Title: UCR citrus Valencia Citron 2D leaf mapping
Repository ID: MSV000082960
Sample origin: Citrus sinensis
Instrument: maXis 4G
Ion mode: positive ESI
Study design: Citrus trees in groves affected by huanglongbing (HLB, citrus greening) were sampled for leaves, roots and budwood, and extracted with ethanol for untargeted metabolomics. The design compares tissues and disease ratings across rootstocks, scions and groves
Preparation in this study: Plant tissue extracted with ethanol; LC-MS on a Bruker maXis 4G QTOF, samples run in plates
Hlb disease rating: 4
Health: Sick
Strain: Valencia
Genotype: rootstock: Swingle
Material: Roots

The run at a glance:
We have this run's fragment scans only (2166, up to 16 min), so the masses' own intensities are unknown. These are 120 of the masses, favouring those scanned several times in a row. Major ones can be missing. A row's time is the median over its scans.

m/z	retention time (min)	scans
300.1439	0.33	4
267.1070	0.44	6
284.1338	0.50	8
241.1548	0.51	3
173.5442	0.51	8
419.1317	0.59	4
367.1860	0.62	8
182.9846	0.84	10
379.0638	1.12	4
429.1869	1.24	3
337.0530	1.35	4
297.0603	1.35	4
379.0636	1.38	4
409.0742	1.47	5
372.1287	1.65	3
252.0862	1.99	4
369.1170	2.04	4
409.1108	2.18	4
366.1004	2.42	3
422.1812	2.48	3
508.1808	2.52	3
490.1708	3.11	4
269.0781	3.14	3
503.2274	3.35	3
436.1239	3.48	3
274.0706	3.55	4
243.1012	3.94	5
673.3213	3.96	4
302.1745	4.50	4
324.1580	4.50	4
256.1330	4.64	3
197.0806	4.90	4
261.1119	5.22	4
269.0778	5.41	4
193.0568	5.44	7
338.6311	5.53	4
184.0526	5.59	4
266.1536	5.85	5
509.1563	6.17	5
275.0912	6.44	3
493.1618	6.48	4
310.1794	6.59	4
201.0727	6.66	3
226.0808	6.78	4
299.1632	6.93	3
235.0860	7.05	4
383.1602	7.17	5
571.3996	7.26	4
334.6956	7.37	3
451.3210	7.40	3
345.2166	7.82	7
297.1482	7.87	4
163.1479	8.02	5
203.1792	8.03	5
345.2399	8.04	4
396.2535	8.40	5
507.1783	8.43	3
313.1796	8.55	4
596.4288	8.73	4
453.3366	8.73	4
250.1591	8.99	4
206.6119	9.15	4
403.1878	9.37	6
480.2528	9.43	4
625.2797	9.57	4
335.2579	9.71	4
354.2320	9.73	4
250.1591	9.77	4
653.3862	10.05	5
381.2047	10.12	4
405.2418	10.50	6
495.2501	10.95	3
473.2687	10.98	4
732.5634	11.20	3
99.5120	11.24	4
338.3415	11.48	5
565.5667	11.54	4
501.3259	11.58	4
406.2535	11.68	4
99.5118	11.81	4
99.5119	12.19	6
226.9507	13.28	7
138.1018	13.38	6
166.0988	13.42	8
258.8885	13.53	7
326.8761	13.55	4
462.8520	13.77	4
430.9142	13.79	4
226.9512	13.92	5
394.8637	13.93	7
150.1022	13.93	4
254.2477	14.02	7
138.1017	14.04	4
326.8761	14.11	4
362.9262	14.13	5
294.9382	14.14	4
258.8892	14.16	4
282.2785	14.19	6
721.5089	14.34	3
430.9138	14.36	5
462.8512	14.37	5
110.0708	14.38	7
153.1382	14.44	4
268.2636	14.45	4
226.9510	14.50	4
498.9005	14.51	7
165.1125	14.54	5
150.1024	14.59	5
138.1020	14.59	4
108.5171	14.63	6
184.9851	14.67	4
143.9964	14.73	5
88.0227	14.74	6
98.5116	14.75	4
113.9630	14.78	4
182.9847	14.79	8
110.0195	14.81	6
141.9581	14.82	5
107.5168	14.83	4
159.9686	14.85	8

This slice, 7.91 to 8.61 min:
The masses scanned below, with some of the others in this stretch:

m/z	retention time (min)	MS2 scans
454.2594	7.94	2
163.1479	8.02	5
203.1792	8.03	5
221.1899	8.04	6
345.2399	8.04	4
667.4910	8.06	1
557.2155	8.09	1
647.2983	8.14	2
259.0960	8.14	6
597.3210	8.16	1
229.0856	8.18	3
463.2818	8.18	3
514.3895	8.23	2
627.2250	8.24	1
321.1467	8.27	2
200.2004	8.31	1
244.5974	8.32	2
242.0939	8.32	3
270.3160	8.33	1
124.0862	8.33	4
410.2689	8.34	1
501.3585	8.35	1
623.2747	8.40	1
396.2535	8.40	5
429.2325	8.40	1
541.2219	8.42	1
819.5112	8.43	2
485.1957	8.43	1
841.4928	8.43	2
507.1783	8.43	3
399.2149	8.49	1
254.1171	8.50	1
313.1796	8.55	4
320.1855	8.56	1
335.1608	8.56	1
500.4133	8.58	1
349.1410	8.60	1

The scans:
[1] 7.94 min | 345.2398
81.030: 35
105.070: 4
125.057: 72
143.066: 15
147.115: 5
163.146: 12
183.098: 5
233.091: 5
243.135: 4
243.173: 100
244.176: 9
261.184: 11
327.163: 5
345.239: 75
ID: Likely formula C20H34O3 ([M+Na]+, ion C20H34NaO3+). Estimated probability 0.82.
Possible structures for C20H34O3 [M+Na]+ (probability): 0.11 CC(C)CC(=O)OC1CC2(C)OC(C)(C)C1CC1C(C)CCC12; 0.05 CC1=CCC2(C)CCC(O)(C(C)C)C2C(OC(=O)CC(C)C)C1; 0.04 CCC(C)C(=O)OC(C)(C)C12CC3CC(C1)C(C(C)(C)O)(C3)C2; 0.80 none of these
Annotated peaks: 81.030 C3H6NaO+; 105.070 C8H9+; 125.057 C5H10NaO2+; 183.098 C8H16NaO3+; 243.135 C14H20NaO2+; 345.239 C20H34NaO3+ precursor

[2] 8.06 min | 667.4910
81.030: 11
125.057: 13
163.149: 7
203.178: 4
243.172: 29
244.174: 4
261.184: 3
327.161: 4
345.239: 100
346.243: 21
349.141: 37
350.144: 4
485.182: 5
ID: Appears at about the same time as scan 1, and the two masses fit one molecule, C20H34O3, as [M+Na]+ there and [2M+Na]+ here. The ion is then C40H68NaO6+.
Annotated peaks: 81.030 C3H6NaO+; 125.057 C5H10NaO2+; 163.149 C12H19+

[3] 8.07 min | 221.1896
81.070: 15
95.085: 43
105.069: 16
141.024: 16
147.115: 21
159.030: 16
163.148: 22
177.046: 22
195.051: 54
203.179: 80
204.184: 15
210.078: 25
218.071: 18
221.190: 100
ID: Ion formula C15H25O+; adduct and structure open.

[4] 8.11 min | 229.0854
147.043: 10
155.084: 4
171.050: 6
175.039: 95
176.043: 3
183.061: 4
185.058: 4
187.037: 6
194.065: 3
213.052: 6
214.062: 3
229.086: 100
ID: Ion formula C14H13O3+; adduct and structure open. A better scan would help confirm this. Estimated probability 0.98.
Annotated peaks: 147.043 C9H7O2+; 175.039 C10H7O3+; 185.058 C12H9O2+; 213.052 C13H9O3+; 229.086 C14H13O3+ precursor

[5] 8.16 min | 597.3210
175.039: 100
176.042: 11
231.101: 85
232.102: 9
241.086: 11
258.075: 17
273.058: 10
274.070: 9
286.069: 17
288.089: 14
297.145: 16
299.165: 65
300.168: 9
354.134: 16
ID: Ion formula C38H45O6+; adduct and structure open. Estimated probability 0.97.
Annotated peaks: 175.039 C10H7O3+; 231.101 C14H15O3+; 241.086 C15H13O3+; 299.165 C19H23O3+

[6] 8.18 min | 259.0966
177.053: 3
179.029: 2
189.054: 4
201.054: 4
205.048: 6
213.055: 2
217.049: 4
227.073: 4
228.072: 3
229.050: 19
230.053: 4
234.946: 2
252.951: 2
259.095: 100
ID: Ion formula C15H15O4+; adduct and structure open. A better scan would help confirm this. Estimated probability 0.98.
Possible structures for C15H14O4 [M+H]+ (probability): 0.23 Xanthoxyletin, COc1c2c(cc3oc(=O)ccc13)OC(C)(C)C=C2; 0.03 Luvangetin, COc1c2c(cc3ccc(=O)oc13)C=CC(C)(C)O2; 0.03 Alloxanthoxyletin, COc1cc2oc(=O)ccc2c2c1C=CC(C)(C)O2; 0.71 none of these
Annotated peaks: 189.054 C11H9O3+; 201.054 C12H9O3+; 205.048 C11H9O4+; 213.055 C13H9O3+; 217.049 C12H9O4+; 229.050 C13H9O4+; 259.095 C15H15O4+ precursor

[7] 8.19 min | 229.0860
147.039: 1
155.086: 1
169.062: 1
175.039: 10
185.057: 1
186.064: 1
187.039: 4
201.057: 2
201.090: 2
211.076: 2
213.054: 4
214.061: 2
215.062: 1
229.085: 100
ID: Likely formula C14H12O3 ([M+H]+, ion C14H13O3+). Estimated probability 0.80. Class: Coumarins and derivatives. A better scan would help confirm this.
Possible structures for C14H12O3 [M+H]+ (probability): 0.08 Seselin, CC1(C)C=Cc2c(ccc3ccc(=O)oc23)O1; 0.07 angenomalin, C=C(C)C1Cc2c(ccc3ccc(=O)oc23)O1; 0.85 none of these
Annotated peaks: 155.086 C12H11+; 175.039 C10H7O3+; 187.039 C11H7O3+; 201.090 C13H13O2+; 211.076 C14H11O2+; 213.054 C13H9O3+; 229.085 C14H13O3+ precursor

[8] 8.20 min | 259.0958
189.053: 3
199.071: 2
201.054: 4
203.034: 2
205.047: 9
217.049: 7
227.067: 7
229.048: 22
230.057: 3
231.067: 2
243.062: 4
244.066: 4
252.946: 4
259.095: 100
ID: Ion formula C15H15O4+; adduct and structure open. A better scan would help confirm this. Estimated probability 0.95.
Possible structures for C15H14O4 [M+H]+ (probability): 0.09 5-Methoxyseselin, COc1cc2c(c3oc(=O)ccc13)C=CC(C)(C)O2; 0.07 Xanthoxyletin, COc1c2c(cc3oc(=O)ccc13)OC(C)(C)C=C2; 0.05 Alloxanthoxyletin, COc1cc2oc(=O)ccc2c2c1C=CC(C)(C)O2; 0.79 none of these
Annotated peaks: 189.053 C11H9O3+; 201.054 C12H9O3+; 203.034 C11H7O4+; 217.049 C12H9O4+; 229.048 C13H9O4+; 231.067 C13H11O4+; 259.095 C15H15O4+ precursor

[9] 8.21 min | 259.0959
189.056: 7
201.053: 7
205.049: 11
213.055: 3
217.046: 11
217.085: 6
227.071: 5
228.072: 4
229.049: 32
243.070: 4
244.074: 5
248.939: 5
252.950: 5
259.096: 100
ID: Likely formula C15H14O4 ([M+H]+, ion C15H15O4+). Estimated probability 0.86.
Possible structures for C15H14O4 [M+H]+ (probability): 0.24 Xanthoxyletin, COc1c2c(cc3oc(=O)ccc13)OC(C)(C)C=C2; 0.07 5-Methoxyseselin, COc1cc2c(c3oc(=O)ccc13)C=CC(C)(C)O2; 0.69 none of these
Annotated peaks: 201.053 C12H9O3+; 205.049 C11H9O4+; 213.055 C13H9O3+; 217.085 C13H13O3+; 227.071 C14H11O3+; 229.049 C13H9O4+; 259.096 C15H15O4+ precursor

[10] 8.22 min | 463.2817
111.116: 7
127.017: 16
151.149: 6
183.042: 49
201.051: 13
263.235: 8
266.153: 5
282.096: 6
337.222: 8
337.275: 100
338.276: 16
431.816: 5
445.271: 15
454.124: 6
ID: Likely CCCCCC=CCC=CCCCCCCCC(=O)OCC(O)COP(=O)(O)OCC or a close isomer (C23H43O7P, [M+H]+). Estimated probability 0.73.
Annotated peaks: 111.116 C8H15+; 151.149 C11H19+; 201.051 C5H14O6P+; 263.235 C18H31O+; 337.275 C21H37O3+; 445.271 C23H42O6P+

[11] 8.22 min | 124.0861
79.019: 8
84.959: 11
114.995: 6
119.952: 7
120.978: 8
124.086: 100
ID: Best ion formula, uncertain: C6H10N3+. A better scan would help confirm this.

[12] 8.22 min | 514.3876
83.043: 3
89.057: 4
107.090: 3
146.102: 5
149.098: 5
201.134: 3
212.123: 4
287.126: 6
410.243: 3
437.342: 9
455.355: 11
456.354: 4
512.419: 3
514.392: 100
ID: Best ion formula, uncertain: C32H52NO4+. A better scan would help confirm this.

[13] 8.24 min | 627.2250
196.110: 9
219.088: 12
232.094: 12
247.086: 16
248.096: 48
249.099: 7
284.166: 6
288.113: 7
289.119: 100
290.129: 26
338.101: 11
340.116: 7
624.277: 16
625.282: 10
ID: Ranked ion formulas (unconfirmed): C24H39N2O17+, score 0.11.

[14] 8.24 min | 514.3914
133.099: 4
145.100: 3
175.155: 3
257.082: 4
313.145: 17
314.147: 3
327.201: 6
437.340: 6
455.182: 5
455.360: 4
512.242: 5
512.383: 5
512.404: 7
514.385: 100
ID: Best ion formula, uncertain: C32H52NO4+. A better scan would help confirm this.

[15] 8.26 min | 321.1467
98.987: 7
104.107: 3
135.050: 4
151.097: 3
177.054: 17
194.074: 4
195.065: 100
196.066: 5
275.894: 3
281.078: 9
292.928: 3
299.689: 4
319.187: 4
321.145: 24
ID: Best ion formula, uncertain: C19H22NaO3+. Another ion of the same compound would help confirm this. Some main peaks are unassigned, so the spectrum may be mixed.

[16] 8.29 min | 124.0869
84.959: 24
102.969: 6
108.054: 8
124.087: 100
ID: Best ion formula, uncertain: C6H10N3+. A better scan would help confirm this.

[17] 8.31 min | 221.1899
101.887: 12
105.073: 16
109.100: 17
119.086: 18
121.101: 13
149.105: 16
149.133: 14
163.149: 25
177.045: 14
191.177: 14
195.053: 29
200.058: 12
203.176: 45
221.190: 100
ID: Ion formula C15H25O+; adduct and structure open.

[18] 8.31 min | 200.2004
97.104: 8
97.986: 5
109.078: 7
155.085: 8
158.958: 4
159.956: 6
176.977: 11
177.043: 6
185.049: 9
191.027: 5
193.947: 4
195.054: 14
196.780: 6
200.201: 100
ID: Best ion formula, uncertain: C12H26NO+. A better scan would help confirm this.

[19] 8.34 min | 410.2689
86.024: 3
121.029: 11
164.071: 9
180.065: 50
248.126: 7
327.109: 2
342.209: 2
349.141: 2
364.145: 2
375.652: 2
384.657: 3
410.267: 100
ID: Ranked ion formulas (unconfirmed): C26H36NO3+, score 0.68. The first would be C26H35NO3 as [M+H]+. If C26H36NO3+: fragment formulas: 248.126 C14H18NO3+, 180.065 C9H10NO3+, 164.071 C9H10NO2+, 121.029 C7H5O2+, 86.024 C3H4NO2+.

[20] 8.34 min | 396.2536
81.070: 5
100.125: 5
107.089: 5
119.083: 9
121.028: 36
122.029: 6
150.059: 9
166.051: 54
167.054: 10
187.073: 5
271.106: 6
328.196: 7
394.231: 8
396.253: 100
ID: Likely formula C25H33NO3 ([M+H]+, ion C25H34NO3+). A better scan would help confirm this. Estimated probability 0.76.
Annotated peaks: 81.070 C6H9+; 121.028 C7H5O2+; 166.051 C8H8NO3+; 396.253 C25H34NO3+ precursor

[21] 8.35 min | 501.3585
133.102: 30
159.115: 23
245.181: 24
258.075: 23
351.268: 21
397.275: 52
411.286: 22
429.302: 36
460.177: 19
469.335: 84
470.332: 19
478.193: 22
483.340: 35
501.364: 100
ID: Losses from the precursor: CH4O to 469.335. Low-mass fragments fit 133.102 C10H13+.

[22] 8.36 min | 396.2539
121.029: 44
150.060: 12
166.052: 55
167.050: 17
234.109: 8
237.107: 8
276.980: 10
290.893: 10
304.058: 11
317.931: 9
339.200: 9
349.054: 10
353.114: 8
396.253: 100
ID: Best ion formula, uncertain: C25H34NO3+. A better scan would help confirm this.

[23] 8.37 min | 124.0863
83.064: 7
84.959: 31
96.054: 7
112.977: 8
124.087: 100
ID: Best ion formula, uncertain: C6H10N3+. A better scan would help confirm this.

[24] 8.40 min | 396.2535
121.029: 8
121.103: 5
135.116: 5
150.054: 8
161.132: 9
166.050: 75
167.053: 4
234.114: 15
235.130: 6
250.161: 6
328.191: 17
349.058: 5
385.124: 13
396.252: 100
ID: Best ion formula, uncertain: C25H34NO3+. A better scan would help confirm this. Estimated probability 0.88.
Annotated peaks: 121.029 C7H5O2+; 135.116 C10H15+; 150.054 C8H8NO2+; 161.132 C12H17+; 166.050 C8H8NO3+; 234.114 C13H16NO3+; 328.191 C20H26NO3+; 396.252 C25H34NO3+ precursor

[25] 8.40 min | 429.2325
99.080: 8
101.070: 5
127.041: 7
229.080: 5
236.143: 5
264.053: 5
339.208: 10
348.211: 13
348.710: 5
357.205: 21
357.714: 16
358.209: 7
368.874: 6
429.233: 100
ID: Low-mass fragments fit 101.070 C4H9N2O+.

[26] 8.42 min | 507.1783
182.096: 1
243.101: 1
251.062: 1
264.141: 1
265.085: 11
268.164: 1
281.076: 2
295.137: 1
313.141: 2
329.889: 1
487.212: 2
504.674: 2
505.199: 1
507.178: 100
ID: Best ion formula, uncertain: C30H28NaO6+. A better scan would help confirm this. Estimated probability 0.83.
Annotated peaks: 281.076 C15H14NaO4+; 507.178 C30H28NaO6+ precursor

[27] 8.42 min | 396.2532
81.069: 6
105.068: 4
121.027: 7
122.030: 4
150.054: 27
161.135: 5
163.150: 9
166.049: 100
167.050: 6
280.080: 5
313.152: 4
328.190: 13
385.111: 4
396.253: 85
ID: Best ion formula, uncertain: C25H34NO3+. Estimated probability 0.89.
Annotated peaks: 81.069 C6H9+; 121.027 C7H5O2+; 150.054 C8H8NO2+; 166.049 C8H8NO3+; 328.190 C20H26NO3+; 396.253 C25H34NO3+ precursor

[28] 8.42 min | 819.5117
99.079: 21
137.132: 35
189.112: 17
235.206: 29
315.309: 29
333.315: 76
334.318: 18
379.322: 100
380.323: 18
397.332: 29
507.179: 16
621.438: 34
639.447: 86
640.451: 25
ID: Losses from the precursor: C6H12O6 to 639.447. Low-mass fragments fit 137.132 C10H17+.

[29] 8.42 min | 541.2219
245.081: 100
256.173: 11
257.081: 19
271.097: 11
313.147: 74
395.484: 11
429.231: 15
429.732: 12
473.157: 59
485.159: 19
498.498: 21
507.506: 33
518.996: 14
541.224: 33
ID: Best ion formula, uncertain: C33H33O7+. Estimated probability 0.53.
Possible structures for C33H32O7 [M+H]+ (probability): 0.29 C=CC(C)(C)c1c2c3c(c4ccc(=O)oc14)OC(C)(C=Cc1cc4ccc(=O)oc4cc1O)CC3CC(C)(C)O2; 0.06 C=CC(C)(C)c1c2c3c(c4ccc(=O)oc14)OC(C)(C=Cc1c(O)ccc4ccc(=O)oc14)CC3CC(C)(C)O2; 0.65 none of these
Annotated peaks: 245.081 C14H13O4+; 257.081 C15H13O4+; 271.097 C16H15O4+; 473.157 C28H25O7+; 485.159 C29H25O7+; 541.224 C33H33O7+ precursor

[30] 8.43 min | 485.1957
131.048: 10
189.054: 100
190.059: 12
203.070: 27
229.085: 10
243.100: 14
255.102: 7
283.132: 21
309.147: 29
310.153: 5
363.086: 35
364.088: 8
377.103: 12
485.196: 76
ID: Likely formula C30H28O6 ([M+H]+, ion C30H29O6+). Estimated probability 0.89. Class: Coumarins and derivatives.
Annotated peaks: 131.048 C9H7O+; 189.054 C11H9O3+; 203.070 C12H11O3+; 229.085 C14H13O3+; 243.100 C15H15O3+; 255.102 C16H15O3+; 283.132 C18H19O3+; 309.147 C20H21O3+; 363.086 C21H15O6+; 377.103 C22H17O6+; 485.196 C30H29O6+ precursor

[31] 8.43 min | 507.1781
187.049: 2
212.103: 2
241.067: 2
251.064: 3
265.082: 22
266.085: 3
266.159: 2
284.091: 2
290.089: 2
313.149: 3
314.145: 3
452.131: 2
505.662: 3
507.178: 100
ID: Appears at about the same time as scan 30, and together they fit one molecule, C30H28O6, as [M+H]+ there and [M+Na]+ here. So this ion is probably C30H28NaO6+.
Annotated peaks: 265.082 C15H14NaO3+; 507.178 C30H28NaO6+ precursor

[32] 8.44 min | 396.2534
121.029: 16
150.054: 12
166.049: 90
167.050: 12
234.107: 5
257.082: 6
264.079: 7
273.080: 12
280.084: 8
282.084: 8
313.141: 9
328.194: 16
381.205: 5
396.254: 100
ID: Best ion formula, uncertain: C25H34NO3+. A better scan would help confirm this. Estimated probability 0.88.
Annotated peaks: 121.029 C7H5O2+; 150.054 C8H8NO2+; 166.049 C8H8NO3+; 396.254 C25H34NO3+ precursor

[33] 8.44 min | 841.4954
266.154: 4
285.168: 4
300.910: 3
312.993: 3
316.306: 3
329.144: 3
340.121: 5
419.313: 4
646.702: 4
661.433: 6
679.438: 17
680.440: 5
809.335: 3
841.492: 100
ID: Losses from the precursor: C6H10O5 to 679.438, C6H12O6 to 661.433.

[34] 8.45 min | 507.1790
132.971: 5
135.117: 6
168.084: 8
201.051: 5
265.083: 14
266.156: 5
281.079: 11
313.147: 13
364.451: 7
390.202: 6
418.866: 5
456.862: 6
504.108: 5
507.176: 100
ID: Comes out with scan 30, and the two masses fit one molecule, C30H28O6, as [M+H]+ there and [M+Na]+ here. So this ion is probably C30H28NaO6+.

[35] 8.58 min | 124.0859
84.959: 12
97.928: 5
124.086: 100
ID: Best ion formula, uncertain: C6H10N3+. A better scan would help confirm this.

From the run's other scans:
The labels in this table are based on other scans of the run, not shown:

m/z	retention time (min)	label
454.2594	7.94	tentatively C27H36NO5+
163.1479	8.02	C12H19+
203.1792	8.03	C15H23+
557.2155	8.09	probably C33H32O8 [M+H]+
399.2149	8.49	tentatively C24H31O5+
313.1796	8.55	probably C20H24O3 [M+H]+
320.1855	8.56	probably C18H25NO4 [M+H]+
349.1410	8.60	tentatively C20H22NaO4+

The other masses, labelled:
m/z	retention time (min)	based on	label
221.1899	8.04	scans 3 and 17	probably C15H25O+
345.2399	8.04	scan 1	probably C20H34O3 [M+Na]+
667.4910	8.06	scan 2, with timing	probably [2M+Na]+ of the molecule that gives 345.2399 (C20H34O3)
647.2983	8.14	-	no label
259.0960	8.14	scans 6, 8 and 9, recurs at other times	probably C15H14O4 [M+H]+ (perhaps background, or a peak's tail)
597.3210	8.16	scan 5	C38H45O6+
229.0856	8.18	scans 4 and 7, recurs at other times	probably C14H12O3 [M+H]+ (perhaps background, or a peak's tail)
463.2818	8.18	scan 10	likely CCCCCC=CCC=CCCCCCCCC(=O)OCC(O)COP(=O)(O)OCC or an isomer, C23H43O7P [M+H]+
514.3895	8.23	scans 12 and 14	tentatively C32H52NO4+
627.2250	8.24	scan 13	no label
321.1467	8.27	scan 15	tentatively C19H22NaO3+ (the spectrum may be mixed)
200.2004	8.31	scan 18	tentatively C12H26NO+
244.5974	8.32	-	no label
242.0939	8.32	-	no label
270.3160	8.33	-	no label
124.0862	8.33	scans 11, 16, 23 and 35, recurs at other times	tentatively C6H10N3+ (perhaps background, or a peak's tail)
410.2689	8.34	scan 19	no label
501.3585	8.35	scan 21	no label
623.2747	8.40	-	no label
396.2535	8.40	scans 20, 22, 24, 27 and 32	probably C25H33NO3 [M+H]+
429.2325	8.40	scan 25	no label
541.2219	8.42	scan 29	tentatively C33H33O7+
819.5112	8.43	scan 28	no label
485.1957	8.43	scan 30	probably C30H28O6 [M+H]+
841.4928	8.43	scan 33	no label
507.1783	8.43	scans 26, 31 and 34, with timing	probably [M+Na]+ of the molecule that gives 485.1957 (C30H28O6)
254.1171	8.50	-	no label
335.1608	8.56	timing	probably [M+Na]+ of the molecule that gives 313.1796 (C20H24O3)
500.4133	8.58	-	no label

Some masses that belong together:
- At 8.04 min, 2 masses probably come from one molecule, C20H34O3: 345.2399 [M+Na]+ and 667.4910 [2M+Na]+.
- At 8.43 min, 2 masses probably come from one molecule, C30H28O6: 485.1957 [M+H]+ and 507.1783 [M+Na]+.
- At 8.55 min, 2 masses probably come from one molecule, C20H24O3: 313.1796 [M+H]+ and 335.1608 [M+Na]+.